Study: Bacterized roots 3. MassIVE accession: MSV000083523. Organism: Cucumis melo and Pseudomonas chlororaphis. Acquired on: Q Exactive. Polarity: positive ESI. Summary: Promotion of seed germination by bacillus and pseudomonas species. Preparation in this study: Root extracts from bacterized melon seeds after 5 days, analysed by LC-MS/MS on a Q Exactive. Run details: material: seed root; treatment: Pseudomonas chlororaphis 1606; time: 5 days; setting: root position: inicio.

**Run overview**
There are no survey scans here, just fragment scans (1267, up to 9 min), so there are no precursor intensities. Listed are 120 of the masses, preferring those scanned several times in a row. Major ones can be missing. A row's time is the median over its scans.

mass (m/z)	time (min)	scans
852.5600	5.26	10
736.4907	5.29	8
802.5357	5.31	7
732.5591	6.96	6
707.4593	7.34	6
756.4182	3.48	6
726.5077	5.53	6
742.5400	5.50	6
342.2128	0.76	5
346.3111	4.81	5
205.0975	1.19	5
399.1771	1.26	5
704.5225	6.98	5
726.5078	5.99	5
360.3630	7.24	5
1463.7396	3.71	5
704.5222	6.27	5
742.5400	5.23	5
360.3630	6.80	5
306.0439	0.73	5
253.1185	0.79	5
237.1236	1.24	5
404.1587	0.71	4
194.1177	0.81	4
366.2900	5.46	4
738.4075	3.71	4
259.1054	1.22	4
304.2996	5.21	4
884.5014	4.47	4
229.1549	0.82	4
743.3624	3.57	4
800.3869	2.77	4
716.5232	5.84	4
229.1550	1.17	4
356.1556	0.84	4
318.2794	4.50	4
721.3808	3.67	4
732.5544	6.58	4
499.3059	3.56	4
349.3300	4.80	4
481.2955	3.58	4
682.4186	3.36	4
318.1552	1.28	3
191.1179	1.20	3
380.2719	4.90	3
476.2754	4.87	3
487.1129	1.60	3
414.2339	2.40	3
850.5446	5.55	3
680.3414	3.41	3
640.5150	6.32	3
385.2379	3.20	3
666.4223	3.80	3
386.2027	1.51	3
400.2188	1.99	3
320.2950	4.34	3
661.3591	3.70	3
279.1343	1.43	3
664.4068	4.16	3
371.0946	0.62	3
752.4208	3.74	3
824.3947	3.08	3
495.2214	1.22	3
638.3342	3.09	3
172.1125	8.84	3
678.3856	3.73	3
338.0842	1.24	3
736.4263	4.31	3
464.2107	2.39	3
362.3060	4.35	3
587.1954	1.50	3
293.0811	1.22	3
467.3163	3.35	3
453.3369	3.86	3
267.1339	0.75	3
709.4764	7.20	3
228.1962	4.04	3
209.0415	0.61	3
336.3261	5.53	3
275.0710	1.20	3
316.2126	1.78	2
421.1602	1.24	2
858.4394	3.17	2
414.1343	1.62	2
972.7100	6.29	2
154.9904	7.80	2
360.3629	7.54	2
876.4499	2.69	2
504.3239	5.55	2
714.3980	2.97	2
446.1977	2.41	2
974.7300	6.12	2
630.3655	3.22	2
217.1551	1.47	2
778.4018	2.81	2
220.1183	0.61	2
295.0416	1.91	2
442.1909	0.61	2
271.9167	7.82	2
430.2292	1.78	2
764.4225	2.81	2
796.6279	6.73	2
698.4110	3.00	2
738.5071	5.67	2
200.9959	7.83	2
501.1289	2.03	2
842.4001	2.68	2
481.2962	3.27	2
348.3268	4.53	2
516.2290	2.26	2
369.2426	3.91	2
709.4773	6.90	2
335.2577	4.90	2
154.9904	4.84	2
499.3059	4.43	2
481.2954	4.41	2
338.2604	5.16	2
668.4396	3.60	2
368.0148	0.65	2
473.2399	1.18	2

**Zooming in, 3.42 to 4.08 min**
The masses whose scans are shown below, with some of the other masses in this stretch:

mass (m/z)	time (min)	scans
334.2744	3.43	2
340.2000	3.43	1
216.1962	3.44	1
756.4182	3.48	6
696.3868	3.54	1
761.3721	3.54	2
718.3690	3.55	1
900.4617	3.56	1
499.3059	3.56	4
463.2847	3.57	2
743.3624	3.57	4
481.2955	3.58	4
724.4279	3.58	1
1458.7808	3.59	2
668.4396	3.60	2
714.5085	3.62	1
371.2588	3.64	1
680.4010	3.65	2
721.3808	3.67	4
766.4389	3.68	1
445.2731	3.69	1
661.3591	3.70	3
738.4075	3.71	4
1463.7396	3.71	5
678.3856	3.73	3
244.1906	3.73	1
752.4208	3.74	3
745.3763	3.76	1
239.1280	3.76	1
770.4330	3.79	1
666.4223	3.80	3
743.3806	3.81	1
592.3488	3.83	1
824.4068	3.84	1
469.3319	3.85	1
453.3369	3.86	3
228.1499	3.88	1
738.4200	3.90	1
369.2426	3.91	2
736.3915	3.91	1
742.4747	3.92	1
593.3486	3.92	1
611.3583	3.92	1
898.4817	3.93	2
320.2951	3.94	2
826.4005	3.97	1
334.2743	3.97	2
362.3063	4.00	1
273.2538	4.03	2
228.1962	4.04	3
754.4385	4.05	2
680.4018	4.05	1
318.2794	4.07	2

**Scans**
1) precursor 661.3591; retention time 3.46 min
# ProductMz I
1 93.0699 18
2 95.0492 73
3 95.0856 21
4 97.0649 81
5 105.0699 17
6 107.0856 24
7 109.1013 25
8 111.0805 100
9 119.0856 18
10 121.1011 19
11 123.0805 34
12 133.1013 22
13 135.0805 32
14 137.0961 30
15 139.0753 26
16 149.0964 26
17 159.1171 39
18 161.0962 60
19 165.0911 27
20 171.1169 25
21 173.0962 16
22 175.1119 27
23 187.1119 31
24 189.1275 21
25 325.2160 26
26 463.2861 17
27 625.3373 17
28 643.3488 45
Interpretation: Level 3: related to the [M+H-H2O]+ ion of 3-Epi-Isocucurbitacin D, CC(C)(O)C=CC(=O)C(C)(O)C1C(O)CC2(C)C3CC=C4C(CC(=O)C(O)C4(C)C)C3(C)C(=O)CC12C, with +C6H10O5 (+162.0528 Da). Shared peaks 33, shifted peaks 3. Ion formula C36H53O11+. Most simply a hexose added (glycoside), position undetermined. The link is tentative.
Annotated peaks:
  m/z 93.0699 C7H9+
  m/z 95.0492 C6H7O+
  m/z 95.0856 C7H11+
  m/z 97.0649 C6H9O+
  m/z 105.0699 C8H9+
  m/z 107.0856 C8H11+
  m/z 109.1013 C8H13+
  m/z 111.0805 C7H11O+
  m/z 119.0856 C9H11+
  m/z 121.1011 C9H13+
  m/z 123.0805 C8H11O+
  m/z 133.1013 C10H13+
  m/z 135.0805 C9H11O+
  m/z 137.0961 C9H13O+
  m/z 139.0753 C8H11O2+
  m/z 149.0964 C10H13O+
  m/z 159.1171 C12H15+
  m/z 161.0962 C11H13O+
  m/z 165.0911 C10H13O2+
  m/z 171.1169 C13H15+
  m/z 173.0962 C12H13O+
  m/z 175.1119 C12H15O+
  m/z 187.1119 C13H15O+
  m/z 189.1275 C13H17O+
  m/z 325.2160 C22H29O2+
  m/z 463.2861 C30H39O4+
  m/z 625.3373 C36H49O9+ (2 H2O lost)
  m/z 643.3488 C36H51O10+ (H2O lost)

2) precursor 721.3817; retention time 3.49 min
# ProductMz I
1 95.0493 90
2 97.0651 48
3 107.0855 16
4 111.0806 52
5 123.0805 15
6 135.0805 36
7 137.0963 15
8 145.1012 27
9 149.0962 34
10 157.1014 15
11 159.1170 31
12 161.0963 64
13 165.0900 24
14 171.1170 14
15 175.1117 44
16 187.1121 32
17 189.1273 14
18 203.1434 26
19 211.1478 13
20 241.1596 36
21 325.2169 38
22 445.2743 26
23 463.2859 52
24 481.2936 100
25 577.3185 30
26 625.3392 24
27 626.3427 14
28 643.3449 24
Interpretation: C38H56O13, [M+H]+: Cucurbitacin B 2-O-beta-D-glucoside or an isomer (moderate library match). CC(=O)OC(C)(C)C=CC(=O)C(C)(O)C1C(O)CC2(C)C3CC=C4C(CC(OC5OC(CO)C(O)C(O)C5O)C(=O)C4(C)C)C3(C)C(=O)CC12C.
Annotated peaks:
  m/z 95.0493 C6H7O+
  m/z 97.0651 C6H9O+
  m/z 107.0855 C8H11+
  m/z 111.0806 C7H11O+
  m/z 123.0805 C8H11O+
  m/z 135.0805 C9H11O+
  m/z 137.0963 C9H13O+
  m/z 145.1012 C11H13+
  m/z 149.0962 C10H13O+
  m/z 157.1014 C12H13+
  m/z 159.1170 C12H15+
  m/z 161.0963 C11H13O+
  m/z 171.1170 C13H15+
  m/z 175.1117 C12H15O+
  m/z 187.1121 C13H15O+
  m/z 189.1273 C13H17O+
  m/z 211.1478 C16H19+
  m/z 241.1596 C17H21O+
  m/z 325.2169 C22H29O2+
  m/z 463.2859 C30H39O4+
  m/z 481.2936 C30H41O5+

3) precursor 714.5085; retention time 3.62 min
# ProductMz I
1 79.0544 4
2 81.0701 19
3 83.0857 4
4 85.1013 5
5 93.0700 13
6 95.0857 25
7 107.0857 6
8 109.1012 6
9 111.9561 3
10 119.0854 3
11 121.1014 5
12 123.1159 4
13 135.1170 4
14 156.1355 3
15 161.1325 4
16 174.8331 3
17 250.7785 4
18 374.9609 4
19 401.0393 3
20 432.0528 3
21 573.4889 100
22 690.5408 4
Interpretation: [M+H]+ of PE 34:3, C39H72NO8P (rule-based lipid annotation).
Annotated peaks:
  m/z 79.0544 C6H7+
  m/z 81.0701 C6H9+
  m/z 85.1013 C6H13+
  m/z 93.0700 C7H9+
  m/z 95.0857 C7H11+
  m/z 107.0857 C8H11+
  m/z 109.1012 C8H13+
  m/z 121.1014 C9H13+
  m/z 135.1170 C10H15+
  m/z 573.4889 C37H65O4+

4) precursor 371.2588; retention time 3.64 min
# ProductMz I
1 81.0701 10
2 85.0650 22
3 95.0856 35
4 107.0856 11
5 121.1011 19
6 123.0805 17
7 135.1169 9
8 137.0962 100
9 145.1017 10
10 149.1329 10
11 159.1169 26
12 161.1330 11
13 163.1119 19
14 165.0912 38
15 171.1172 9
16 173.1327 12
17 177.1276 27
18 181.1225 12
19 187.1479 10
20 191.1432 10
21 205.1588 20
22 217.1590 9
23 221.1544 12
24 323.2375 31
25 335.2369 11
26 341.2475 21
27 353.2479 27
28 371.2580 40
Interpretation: Ion formula C24H35O3+; adduct and structure open. Confidence 1.00.
Annotated peaks:
  m/z 81.0701 C6H9+
  m/z 85.0650 C5H9O+
  m/z 95.0856 C7H11+
  m/z 107.0856 C8H11+
  m/z 121.1011 C9H13+
  m/z 123.0805 C8H11O+
  m/z 135.1169 C10H15+
  m/z 137.0962 C9H13O+
  m/z 145.1017 C11H13+
  m/z 149.1329 C11H17+
  m/z 159.1169 C12H15+
  m/z 161.1330 C12H17+
  m/z 163.1119 C11H15O+
  m/z 165.0912 C10H13O2+
  m/z 171.1172 C13H15+
  m/z 173.1327 C13H17+
  m/z 177.1276 C12H17O+
  m/z 181.1225 C11H17O2+
  m/z 187.1479 C14H19+
  m/z 191.1432 C13H19O+
  m/z 205.1588 C14H21O+
  m/z 217.1590 C15H21O+
  m/z 221.1544 C14H21O2+
  m/z 323.2375 C23H31O+ (CH4O2 lost)
  m/z 335.2369 C24H31O+ (2 H2O lost)
  m/z 341.2475 C23H33O2+ (CH2O lost)
  m/z 353.2479 C24H33O2+ (H2O lost)
  m/z 371.2580 C24H35O3+ (precursor)

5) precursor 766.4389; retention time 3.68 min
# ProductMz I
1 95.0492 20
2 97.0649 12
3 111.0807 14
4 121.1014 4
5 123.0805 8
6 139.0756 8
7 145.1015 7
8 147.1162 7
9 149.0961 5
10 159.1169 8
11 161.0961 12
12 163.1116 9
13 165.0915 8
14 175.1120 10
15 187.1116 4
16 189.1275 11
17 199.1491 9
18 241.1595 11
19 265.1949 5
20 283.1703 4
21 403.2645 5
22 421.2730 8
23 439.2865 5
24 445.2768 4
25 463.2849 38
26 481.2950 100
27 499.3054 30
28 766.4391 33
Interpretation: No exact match. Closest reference: Cucurbitacin B 2-O-beta-D-glucoside, CC(=O)OC(C)(C)C=CC(=O)C(C)(O)C1C(O)CC2(C)C3CC=C4C(CC(OC5OC(CO)C(O)C(O)C5O)C(=O)C4(C)C)C3(C)C(=O)CC12C ([M+NH4]+ 738.4059), shifted by +28.0313 (+C2H4). 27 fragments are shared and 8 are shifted. Formula C40H60O13, [M+NH4]+. Treat the relationship as a lead only.
Annotated peaks:
  m/z 95.0492 C6H7O+
  m/z 97.0649 C6H9O+
  m/z 111.0807 C7H11O+
  m/z 121.1014 C9H13+
  m/z 123.0805 C8H11O+
  m/z 139.0756 C8H11O2+
  m/z 145.1015 C11H13+
  m/z 147.1162 C11H15+
  m/z 149.0961 C10H13O+
  m/z 159.1169 C12H15+
  m/z 161.0961 C11H13O+
  m/z 163.1116 C11H15O+
  m/z 175.1120 C12H15O+
  m/z 187.1116 C13H15O+
  m/z 189.1275 C13H17O+
  m/z 199.1491 C15H19+
  m/z 241.1595 C17H21O+
  m/z 421.2730 C28H37O3+
  m/z 481.2950 C30H41O5+
  m/z 499.3054 C30H43O6+
  m/z 766.4391 C40H64NO13+ (precursor)

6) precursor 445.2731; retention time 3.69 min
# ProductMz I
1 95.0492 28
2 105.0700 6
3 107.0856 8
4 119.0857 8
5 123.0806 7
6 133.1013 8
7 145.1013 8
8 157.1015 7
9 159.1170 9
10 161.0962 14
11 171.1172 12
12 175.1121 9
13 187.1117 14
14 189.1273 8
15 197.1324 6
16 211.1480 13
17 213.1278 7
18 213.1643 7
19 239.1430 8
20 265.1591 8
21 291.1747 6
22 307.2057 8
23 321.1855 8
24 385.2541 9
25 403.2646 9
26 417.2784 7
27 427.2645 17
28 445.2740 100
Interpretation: Ion formula probably C30H37O3+. This ion alone may not settle the call. Confidence 0.74.
Annotated peaks:
  m/z 95.0492 C6H7O+
  m/z 105.0700 C8H9+
  m/z 107.0856 C8H11+
  m/z 119.0857 C9H11+
  m/z 123.0806 C8H11O+
  m/z 133.1013 C10H13+
  m/z 145.1013 C11H13+
  m/z 157.1015 C12H13+
  m/z 159.1170 C12H15+
  m/z 161.0962 C11H13O+
  m/z 171.1172 C13H15+
  m/z 175.1121 C12H15O+
  m/z 187.1117 C13H15O+
  m/z 189.1273 C13H17O+
  m/z 197.1324 C15H17+
  m/z 211.1480 C16H19+
  m/z 213.1278 C15H17O+
  m/z 213.1643 C16H21+
  m/z 239.1430 C17H19O+
  m/z 265.1591 C19H21O+
  m/z 291.1747 C21H23O+
  m/z 307.2057 C22H27O+
  m/z 321.1855 C22H25O2+
  m/z 385.2541 C28H33O+ (C2H4O2 lost)
  m/z 403.2646 C28H35O2+ (C2H2O lost)
  m/z 417.2784 C29H37O2+ (CO lost)
  m/z 427.2645 C30H35O2+ (H2O lost)
  m/z 445.2740 C30H37O3+ (precursor)

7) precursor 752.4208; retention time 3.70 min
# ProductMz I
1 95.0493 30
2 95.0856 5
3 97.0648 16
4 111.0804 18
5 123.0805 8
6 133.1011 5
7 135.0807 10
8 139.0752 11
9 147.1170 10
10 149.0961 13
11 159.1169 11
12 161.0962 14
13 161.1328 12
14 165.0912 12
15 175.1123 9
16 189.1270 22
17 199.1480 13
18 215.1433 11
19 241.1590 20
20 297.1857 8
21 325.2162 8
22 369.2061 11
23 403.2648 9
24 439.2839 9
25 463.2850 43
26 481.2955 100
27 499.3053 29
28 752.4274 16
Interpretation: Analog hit: Cucurbitacin B 2-O-beta-D-glucoside | CC(=O)OC(C)(C)C=CC(=O)C(C)(O)C1C(O)CC2(C)C3CC=C4C(CC(OC5OC(CO)C(O)C(O)C5O)C(=O)C4(C)C)C3(C)C(=O)CC12C | [M+NH4]+ | delta +14.0157 | +CH2. 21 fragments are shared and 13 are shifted. So [M+NH4]+ of C39H58O13. The link is tentative.
Annotated peaks:
  m/z 95.0493 C6H7O+
  m/z 95.0856 C7H11+
  m/z 97.0648 C6H9O+
  m/z 111.0804 C7H11O+
  m/z 123.0805 C8H11O+
  m/z 133.1011 C10H13+
  m/z 135.0807 C9H11O+
  m/z 139.0752 C8H11O2+
  m/z 147.1170 C11H15+
  m/z 149.0961 C10H13O+
  m/z 159.1169 C12H15+
  m/z 161.0962 C11H13O+
  m/z 161.1328 C12H17+
  m/z 175.1123 C12H15O+
  m/z 189.1270 C13H17O+
  m/z 199.1480 C15H19+
  m/z 241.1590 C17H21O+
  m/z 325.2162 C22H29O2+
  m/z 481.2955 C30H41O5+
  m/z 499.3053 C30H43O6+
  m/z 752.4274 C39H62NO13+ (precursor)

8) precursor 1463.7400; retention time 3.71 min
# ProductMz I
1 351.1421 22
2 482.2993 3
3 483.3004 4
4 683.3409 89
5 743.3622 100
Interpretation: This mass peaks at the same time as that of scan 2, and the two masses fit one molecule, C38H56O13, as [M+H]+ there and [2M+Na]+ here. That would make the ion C76H112NaO26+.

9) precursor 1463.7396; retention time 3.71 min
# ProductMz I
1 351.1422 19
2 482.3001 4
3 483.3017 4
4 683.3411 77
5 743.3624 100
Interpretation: This mass peaks at the same time as that of scan 2, and together they fit one molecule, C38H56O13, as [M+H]+ there and [2M+Na]+ here. The ion is then C76H112NaO26+.

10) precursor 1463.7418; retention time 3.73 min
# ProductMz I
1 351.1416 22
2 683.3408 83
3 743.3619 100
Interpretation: This mass peaks at the same time as that of scan 2, and the two masses fit one molecule, C38H56O13, as [M+H]+ there and [2M+Na]+ here. So this ion is probably C76H112NaO26+.

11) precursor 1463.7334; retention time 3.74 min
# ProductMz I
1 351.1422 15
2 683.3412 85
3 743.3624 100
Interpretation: This mass peaks at the same time as that of scan 2, and together they fit one molecule, C38H56O13, as [M+H]+ there and [2M+Na]+ here. So this ion is probably C76H112NaO26+.

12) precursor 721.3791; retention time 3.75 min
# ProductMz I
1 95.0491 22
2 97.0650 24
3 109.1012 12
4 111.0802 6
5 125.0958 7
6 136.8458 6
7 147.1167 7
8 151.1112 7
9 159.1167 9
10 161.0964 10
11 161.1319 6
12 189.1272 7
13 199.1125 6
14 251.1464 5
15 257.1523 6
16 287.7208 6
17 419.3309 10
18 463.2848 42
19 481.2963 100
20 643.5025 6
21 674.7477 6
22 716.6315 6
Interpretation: Likely Cucurbitacin B 2-O-beta-D-glucoside, CC(=O)OC(C)(C)C=CC(=O)C(C)(O)C1C(O)CC2(C)C3CC=C4C(CC(OC5OC(CO)C(O)C(O)C5O)C(=O)C4(C)C)C3(C)C(=O)CC12C or a close isomer (C38H56O13, [M+H]+). Confidence 0.74.
Annotated peaks:
  m/z 95.0491 C6H7O+
  m/z 97.0650 C6H9O+
  m/z 109.1012 C8H13+
  m/z 111.0802 C7H11O+
  m/z 125.0958 C8H13O+
  m/z 147.1167 C11H15+
  m/z 151.1112 C10H15O+
  m/z 159.1167 C12H15+
  m/z 161.0964 C11H13O+
  m/z 161.1319 C12H17+
  m/z 189.1272 C13H17O+
  m/z 199.1125 C14H15O+
  m/z 419.3309 C30H43O+
  m/z 463.2848 C30H39O4+
  m/z 481.2963 C30H41O5+
Possible structures for C38H56O13 [M+H]+ (probability):
  0.15 Cucurbitacin B 2-O-beta-D-glucoside, CC(=O)OC(C)(C)C=CC(=O)C(C)(O)C1C(O)CC2(C)C3CC=C4C(CC(OC5OC(CO)C(O)C(O)C5O)C(=O)C4(C)C)C3(C)C(=O)CC12C
  0.85 not listed

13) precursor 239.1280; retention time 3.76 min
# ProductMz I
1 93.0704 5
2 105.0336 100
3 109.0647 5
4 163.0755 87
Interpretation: C13H19O4+; most likely C13H18O4 as [M+H]+. No structure assigned. Confidence 0.97.
Annotated peaks:
  m/z 93.0704 C7H9+
  m/z 105.0336 C7H5O+
  m/z 109.0647 C7H9O+
  m/z 163.0755 C10H11O2+ (C3H8O2 lost)

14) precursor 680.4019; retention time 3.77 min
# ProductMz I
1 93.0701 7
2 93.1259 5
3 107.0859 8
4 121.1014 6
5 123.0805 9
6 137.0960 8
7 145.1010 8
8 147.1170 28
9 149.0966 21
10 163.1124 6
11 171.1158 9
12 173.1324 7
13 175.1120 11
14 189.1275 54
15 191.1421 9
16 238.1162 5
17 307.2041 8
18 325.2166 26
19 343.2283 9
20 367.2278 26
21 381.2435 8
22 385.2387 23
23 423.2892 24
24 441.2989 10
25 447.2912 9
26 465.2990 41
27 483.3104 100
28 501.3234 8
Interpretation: C36H58NO11+; most likely C36H54O11 as [M+NH4]+. No structure assigned. Confidence 0.90.
Annotated peaks:
  m/z 93.0701 C7H9+
  m/z 107.0859 C8H11+
  m/z 121.1014 C9H13+
  m/z 123.0805 C8H11O+
  m/z 137.0960 C9H13O+
  m/z 145.1010 C11H13+
  m/z 147.1170 C11H15+
  m/z 149.0966 C10H13O+
  m/z 163.1124 C11H15O+
  m/z 173.1324 C13H17+
  m/z 175.1120 C12H15O+
  m/z 189.1275 C13H17O+
  m/z 325.2166 C22H29O2+
  m/z 343.2283 C22H31O3+
  m/z 367.2278 C24H31O3+
  m/z 381.2435 C25H33O3+
  m/z 385.2387 C24H33O4+
  m/z 423.2892 C28H39O3+
  m/z 441.2989 C28H41O4+
  m/z 483.3104 C30H43O5+

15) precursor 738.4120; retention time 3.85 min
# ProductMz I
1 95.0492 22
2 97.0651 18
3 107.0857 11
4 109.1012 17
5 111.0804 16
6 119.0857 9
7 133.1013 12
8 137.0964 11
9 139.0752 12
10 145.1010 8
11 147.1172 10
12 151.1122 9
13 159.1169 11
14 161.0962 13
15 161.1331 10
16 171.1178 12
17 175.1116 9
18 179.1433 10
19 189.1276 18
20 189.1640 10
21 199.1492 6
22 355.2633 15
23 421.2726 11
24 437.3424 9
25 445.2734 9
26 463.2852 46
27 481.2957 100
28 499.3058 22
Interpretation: Appears at about the same time as scan 12, and together they fit one molecule, C38H56O13, as [M+H]+ there and [M+NH4]+ here. From this scan alone: Small ions: 161.1331 C12H17+, 159.1169 C12H15+, 151.1122 C10H15O+, 147.1172 C11H15+, 145.1010 C11H13+, 137.0964 C9H13O+, 133.1013 C10H13+, 119.0857 C9H11+, 111.0804 C7H11O+, 109.1012 C8H13+, 107.0857 C8H11+, 97.0651 C6H9O+, 95.0492 C6H7O+. Ranked ion formulas (unconfirmed): C44H56N3O7+, score 0.09. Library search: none.

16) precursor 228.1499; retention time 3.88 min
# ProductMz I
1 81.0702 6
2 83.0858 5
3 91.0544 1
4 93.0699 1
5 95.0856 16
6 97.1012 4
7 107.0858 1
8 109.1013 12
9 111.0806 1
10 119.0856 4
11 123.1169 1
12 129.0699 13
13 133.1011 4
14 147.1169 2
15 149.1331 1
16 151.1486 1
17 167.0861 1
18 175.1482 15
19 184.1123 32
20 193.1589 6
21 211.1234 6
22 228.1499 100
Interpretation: Ion formula C14H18N3+; adduct and structure open. Confidence 0.98.
Annotated peaks:
  m/z 81.0702 C6H9+
  m/z 83.0858 C6H11+
  m/z 93.0699 C7H9+
  m/z 95.0856 C7H11+
  m/z 97.1012 C7H13+
  m/z 109.1013 C8H13+
  m/z 119.0856 C9H11+
  m/z 129.0699 C10H9+ (C4H9N3 lost)
  m/z 133.1011 C10H13+ (C4H5N3 lost)
  m/z 147.1169 C11H15+ (C3H3N3 lost)
  m/z 184.1123 C13H14N+ (CH4N2 lost)
  m/z 211.1234 C14H15N2+ (NH3 lost)
  m/z 228.1499 C14H18N3+ (precursor)

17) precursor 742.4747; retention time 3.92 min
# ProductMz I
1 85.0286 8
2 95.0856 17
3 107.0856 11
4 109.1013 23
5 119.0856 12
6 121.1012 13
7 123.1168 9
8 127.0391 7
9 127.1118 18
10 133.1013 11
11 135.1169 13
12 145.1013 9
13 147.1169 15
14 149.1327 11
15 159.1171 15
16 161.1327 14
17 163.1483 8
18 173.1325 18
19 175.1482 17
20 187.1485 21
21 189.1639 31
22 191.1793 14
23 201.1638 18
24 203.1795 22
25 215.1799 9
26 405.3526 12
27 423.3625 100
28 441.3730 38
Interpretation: C39H68NO12+; most likely C39H64O12 as [M+NH4]+. No structure assigned. Confidence 0.95.
Annotated peaks:
  m/z 85.0286 C4H5O2+
  m/z 95.0856 C7H11+
  m/z 107.0856 C8H11+
  m/z 109.1013 C8H13+
  m/z 119.0856 C9H11+
  m/z 121.1012 C9H13+
  m/z 123.1168 C9H15+
  m/z 127.0391 C6H7O3+
  m/z 127.1118 C8H15O+
  m/z 133.1013 C10H13+
  m/z 135.1169 C10H15+
  m/z 145.1013 C11H13+
  m/z 147.1169 C11H15+
  m/z 149.1327 C11H17+
  m/z 159.1171 C12H15+
  m/z 161.1327 C12H17+
  m/z 163.1483 C12H19+
  m/z 173.1325 C13H17+
  m/z 175.1482 C13H19+
  m/z 187.1485 C14H19+
  m/z 189.1639 C14H21+
  m/z 191.1793 C14H23+
  m/z 201.1638 C15H21+
  m/z 203.1795 C15H23+
  m/z 215.1799 C16H23+
  m/z 405.3526 C30H45+
  m/z 423.3625 C30H47O+
  m/z 441.3730 C30H49O2+

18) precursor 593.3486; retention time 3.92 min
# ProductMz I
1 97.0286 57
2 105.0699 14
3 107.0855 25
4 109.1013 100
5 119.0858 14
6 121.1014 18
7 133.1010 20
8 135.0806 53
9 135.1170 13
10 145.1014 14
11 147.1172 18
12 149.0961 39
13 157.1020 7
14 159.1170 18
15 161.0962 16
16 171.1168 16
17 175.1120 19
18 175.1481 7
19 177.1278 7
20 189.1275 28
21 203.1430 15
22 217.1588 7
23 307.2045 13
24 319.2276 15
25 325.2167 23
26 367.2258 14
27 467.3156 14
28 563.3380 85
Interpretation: Ion formula C36H49O7+; adduct and structure open. This ion alone may not settle the call. Confidence 0.94.
Annotated peaks:
  m/z 97.0286 C5H5O2+
  m/z 105.0699 C8H9+
  m/z 107.0855 C8H11+
  m/z 109.1013 C8H13+
  m/z 119.0858 C9H11+
  m/z 121.1014 C9H13+
  m/z 133.1010 C10H13+
  m/z 135.0806 C9H11O+
  m/z 135.1170 C10H15+
  m/z 145.1014 C11H13+
  m/z 147.1172 C11H15+
  m/z 149.0961 C10H13O+
  m/z 157.1020 C12H13+
  m/z 159.1170 C12H15+
  m/z 161.0962 C11H13O+
  m/z 171.1168 C13H15+
  m/z 175.1120 C12H15O+
  m/z 175.1481 C13H19+
  m/z 177.1278 C12H17O+
  m/z 189.1275 C13H17O+
  m/z 203.1430 C14H19O+
  m/z 217.1588 C15H21O+
  m/z 319.2276 C20H31O3+
  m/z 325.2167 C22H29O2+
  m/z 367.2258 C24H31O3+
  m/z 467.3156 C30H43O4+
  m/z 563.3380 C35H47O6+ (CH2O lost)

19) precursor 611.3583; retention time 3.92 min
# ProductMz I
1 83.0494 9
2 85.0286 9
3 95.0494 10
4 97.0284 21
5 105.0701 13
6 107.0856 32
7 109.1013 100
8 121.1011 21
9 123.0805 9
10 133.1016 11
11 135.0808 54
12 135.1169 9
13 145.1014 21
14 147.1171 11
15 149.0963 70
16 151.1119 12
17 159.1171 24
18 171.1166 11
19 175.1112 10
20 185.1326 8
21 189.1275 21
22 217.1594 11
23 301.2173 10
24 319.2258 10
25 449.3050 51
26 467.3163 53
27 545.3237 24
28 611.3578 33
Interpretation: Ion formula C36H51O8+; adduct and structure open. Confidence 0.97.
Annotated peaks:
  m/z 83.0494 C5H7O+
  m/z 85.0286 C4H5O2+
  m/z 95.0494 C6H7O+
  m/z 97.0284 C5H5O2+
  m/z 105.0701 C8H9+
  m/z 107.0856 C8H11+
  m/z 109.1013 C8H13+
  m/z 121.1011 C9H13+
  m/z 123.0805 C8H11O+
  m/z 133.1016 C10H13+
  m/z 135.0808 C9H11O+
  m/z 135.1169 C10H15+
  m/z 145.1014 C11H13+
  m/z 147.1171 C11H15+
  m/z 149.0963 C10H13O+
  m/z 151.1119 C10H15O+
  m/z 159.1171 C12H15+
  m/z 171.1166 C13H15+
  m/z 175.1112 C12H15O+
  m/z 185.1326 C14H17+
  m/z 189.1275 C13H17O+
  m/z 217.1594 C15H21O+
  m/z 301.2173 C20H29O2+
  m/z 319.2258 C20H31O3+
  m/z 449.3050 C30H41O3+
  m/z 467.3163 C30H43O4+
  m/z 611.3578 C36H51O8+ (precursor)

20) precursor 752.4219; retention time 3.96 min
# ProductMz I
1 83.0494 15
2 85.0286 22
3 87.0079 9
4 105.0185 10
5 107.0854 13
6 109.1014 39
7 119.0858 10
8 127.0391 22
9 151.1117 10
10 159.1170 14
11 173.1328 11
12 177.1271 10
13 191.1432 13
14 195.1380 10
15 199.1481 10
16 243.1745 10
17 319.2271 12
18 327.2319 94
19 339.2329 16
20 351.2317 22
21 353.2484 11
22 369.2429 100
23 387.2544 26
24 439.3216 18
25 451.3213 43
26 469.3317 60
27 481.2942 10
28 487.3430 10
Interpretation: C39H62NO13+; most likely C39H58O13 as [M+NH4]+. No structure assigned. A better scan would help confirm this. Confidence 0.86.
Annotated peaks:
  m/z 83.0494 C5H7O+
  m/z 85.0286 C4H5O2+
  m/z 87.0079 C3H3O3+
  m/z 105.0185 C3H5O4+
  m/z 107.0854 C8H11+
  m/z 109.1014 C8H13+
  m/z 119.0858 C9H11+
  m/z 127.0391 C6H7O3+
  m/z 151.1117 C10H15O+
  m/z 159.1170 C12H15+
  m/z 173.1328 C13H17+
  m/z 177.1271 C12H17O+
  m/z 191.1432 C13H19O+
  m/z 195.1380 C12H19O2+
  m/z 199.1481 C15H19+
  m/z 243.1745 C17H23O+
  m/z 319.2271 C20H31O3+
  m/z 327.2319 C22H31O2+
  m/z 339.2329 C23H31O2+
  m/z 351.2317 C24H31O2+
  m/z 353.2484 C24H33O2+
  m/z 369.2429 C24H33O3+
  m/z 387.2544 C24H35O4+
  m/z 439.3216 C29H43O3+
  m/z 451.3213 C30H43O3+
  m/z 469.3317 C30H45O4+
  m/z 481.2942 C30H41O5+
  m/z 487.3430 C30H47O5+

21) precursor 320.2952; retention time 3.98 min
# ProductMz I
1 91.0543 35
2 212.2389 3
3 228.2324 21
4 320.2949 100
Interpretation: Ion formula C21H38NO+; adduct and structure open. Confidence 1.00. Class: Benzene and substituted derivatives.
Annotated peaks:
  m/z 91.0543 C7H7+
  m/z 228.2324 C14H30NO+ (C7H8 lost)
  m/z 320.2949 C21H38NO+ (precursor)
Possible structures for C21H38NO [M]+ (probability):
  0.18 benzyl-(2-hydroxydodecyl)-dimethylazanium, CCCCCCCCCCC(O)C[N+](C)(C)Cc1ccccc1
  0.12 benzyl-(12-hydroxydodecyl)-dimethylazanium, C[N+](C)(CCCCCCCCCCCCO)Cc1ccccc1
  0.05 benzyl-(11-hydroxydodecyl)-dimethylazanium, CC(O)CCCCCCCCCC[N+](C)(C)Cc1ccccc1
  0.65 not listed

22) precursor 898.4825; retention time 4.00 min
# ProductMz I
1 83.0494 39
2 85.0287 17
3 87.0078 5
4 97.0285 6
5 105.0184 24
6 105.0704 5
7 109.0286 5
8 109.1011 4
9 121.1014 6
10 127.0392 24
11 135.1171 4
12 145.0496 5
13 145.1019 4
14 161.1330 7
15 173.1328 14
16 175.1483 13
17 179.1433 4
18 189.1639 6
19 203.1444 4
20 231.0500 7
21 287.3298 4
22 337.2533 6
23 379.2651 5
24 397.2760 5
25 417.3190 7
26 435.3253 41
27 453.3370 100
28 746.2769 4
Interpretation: C45H72NO17+; most likely C45H68O17 as [M+NH4]+. No structure assigned. Confidence 0.82.
Annotated peaks:
  m/z 83.0494 C5H7O+
  m/z 85.0287 C4H5O2+
  m/z 87.0078 C3H3O3+
  m/z 97.0285 C5H5O2+
  m/z 105.0184 C3H5O4+
  m/z 105.0704 C8H9+
  m/z 109.0286 C6H5O2+
  m/z 109.1011 C8H13+
  m/z 121.1014 C9H13+
  m/z 127.0392 C6H7O3+
  m/z 145.0496 C6H9O4+
  m/z 145.1019 C11H13+
  m/z 161.1330 C12H17+
  m/z 173.1328 C13H17+
  m/z 175.1483 C13H19+
  m/z 189.1639 C14H21+
  m/z 231.0500 C9H11O7+
  m/z 337.2533 C24H33O+
  m/z 435.3253 C30H43O2+
  m/z 453.3370 C30H45O3+

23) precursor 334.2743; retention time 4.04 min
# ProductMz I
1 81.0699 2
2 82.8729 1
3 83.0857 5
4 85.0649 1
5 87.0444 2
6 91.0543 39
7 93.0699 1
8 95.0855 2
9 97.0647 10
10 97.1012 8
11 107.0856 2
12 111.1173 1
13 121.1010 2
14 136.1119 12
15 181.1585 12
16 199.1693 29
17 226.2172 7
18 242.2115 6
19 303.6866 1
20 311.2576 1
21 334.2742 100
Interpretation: Ion formula C21H36NO2+; adduct and structure open. Confidence 0.99.
Annotated peaks:
  m/z 81.0699 C6H9+
  m/z 83.0857 C6H11+
  m/z 87.0444 C4H7O2+
  m/z 91.0543 C7H7+
  m/z 95.0855 C7H11+
  m/z 97.0647 C6H9O+
  m/z 97.1012 C7H13+
  m/z 107.0856 C8H11+
  m/z 121.1010 C9H13+
  m/z 136.1119 C9H14N+
  m/z 181.1585 C12H21O+
  m/z 199.1693 C12H23O2+
  m/z 226.2172 C14H28NO+
  m/z 242.2115 C14H28NO2+ (C7H8 lost)
  m/z 334.2742 C21H36NO2+ (precursor)

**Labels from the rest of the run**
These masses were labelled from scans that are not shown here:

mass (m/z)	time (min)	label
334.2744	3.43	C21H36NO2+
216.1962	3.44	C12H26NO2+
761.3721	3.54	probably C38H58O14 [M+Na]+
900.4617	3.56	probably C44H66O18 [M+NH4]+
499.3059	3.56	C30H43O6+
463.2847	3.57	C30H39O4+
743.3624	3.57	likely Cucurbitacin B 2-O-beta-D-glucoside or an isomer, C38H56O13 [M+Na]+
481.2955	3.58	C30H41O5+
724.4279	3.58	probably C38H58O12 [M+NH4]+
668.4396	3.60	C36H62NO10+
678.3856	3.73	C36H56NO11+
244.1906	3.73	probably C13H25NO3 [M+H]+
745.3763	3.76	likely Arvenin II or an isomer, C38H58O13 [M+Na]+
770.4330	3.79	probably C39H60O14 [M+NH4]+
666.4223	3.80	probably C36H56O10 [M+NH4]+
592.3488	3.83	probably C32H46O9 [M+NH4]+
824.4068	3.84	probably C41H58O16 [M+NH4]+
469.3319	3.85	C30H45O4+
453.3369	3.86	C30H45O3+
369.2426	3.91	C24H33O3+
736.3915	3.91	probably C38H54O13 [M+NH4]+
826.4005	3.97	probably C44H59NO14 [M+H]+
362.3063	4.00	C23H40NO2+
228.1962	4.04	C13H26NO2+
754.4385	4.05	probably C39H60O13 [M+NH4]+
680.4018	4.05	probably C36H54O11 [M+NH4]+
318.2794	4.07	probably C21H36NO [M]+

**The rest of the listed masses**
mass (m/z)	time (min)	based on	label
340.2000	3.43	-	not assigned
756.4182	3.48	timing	probably [M+NH4]+ of the molecule that gives 761.3721 (C38H58O14)
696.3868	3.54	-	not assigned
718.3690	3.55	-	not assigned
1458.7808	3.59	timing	probably [2M+NH4]+ of the molecule that gives 721.3808 (likely Cucurbitacin B 2-O-beta-D-glucoside or an isomer)
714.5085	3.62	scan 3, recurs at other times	PE 34:3, C39H72NO8P [M+H]+ (perhaps background, or a peak's tail)
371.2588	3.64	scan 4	C24H35O3+
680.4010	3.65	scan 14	probably C36H54O11 [M+NH4]+
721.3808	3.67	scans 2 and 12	likely Cucurbitacin B 2-O-beta-D-glucoside or an isomer, C38H56O13 [M+H]+
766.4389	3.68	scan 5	probably C40H60O13 [M+NH4]+
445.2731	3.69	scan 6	tentatively C30H37O3+
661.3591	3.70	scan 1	C36H53O11+
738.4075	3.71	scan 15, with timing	probably [M+NH4]+ of the molecule that gives 721.3808 (likely Cucurbitacin B 2-O-beta-D-glucoside or an isomer)
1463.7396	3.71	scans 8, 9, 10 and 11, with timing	probably [2M+Na]+ of the molecule that gives 721.3808 (likely Cucurbitacin B 2-O-beta-D-glucoside or an isomer)
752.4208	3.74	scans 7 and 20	probably C39H58O13 [M+NH4]+
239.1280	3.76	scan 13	probably C13H18O4 [M+H]+
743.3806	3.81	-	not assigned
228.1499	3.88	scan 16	C14H18N3+
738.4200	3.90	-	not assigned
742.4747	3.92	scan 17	probably C39H64O12 [M+NH4]+
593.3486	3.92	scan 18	probably C36H49O7+
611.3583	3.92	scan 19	C36H51O8+
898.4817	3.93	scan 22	probably C45H68O17 [M+NH4]+
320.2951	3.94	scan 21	C21H38NO+
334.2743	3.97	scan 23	C21H36NO2+
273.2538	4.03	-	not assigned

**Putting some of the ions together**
- At 3.54 min, 2 masses probably come from one molecule, C38H58O14: 761.3721 [M+Na]+ and 756.4182 [M+NH4]+.
- At 3.67 min, 4 masses probably come from one molecule, likely Cucurbitacin B 2-O-beta-D-glucoside or an isomer (C38H56O13): 721.3808 [M+H]+, 738.4075 [M+NH4]+, 1463.7396 [2M+Na]+ and 1458.7808 [2M+NH4]+.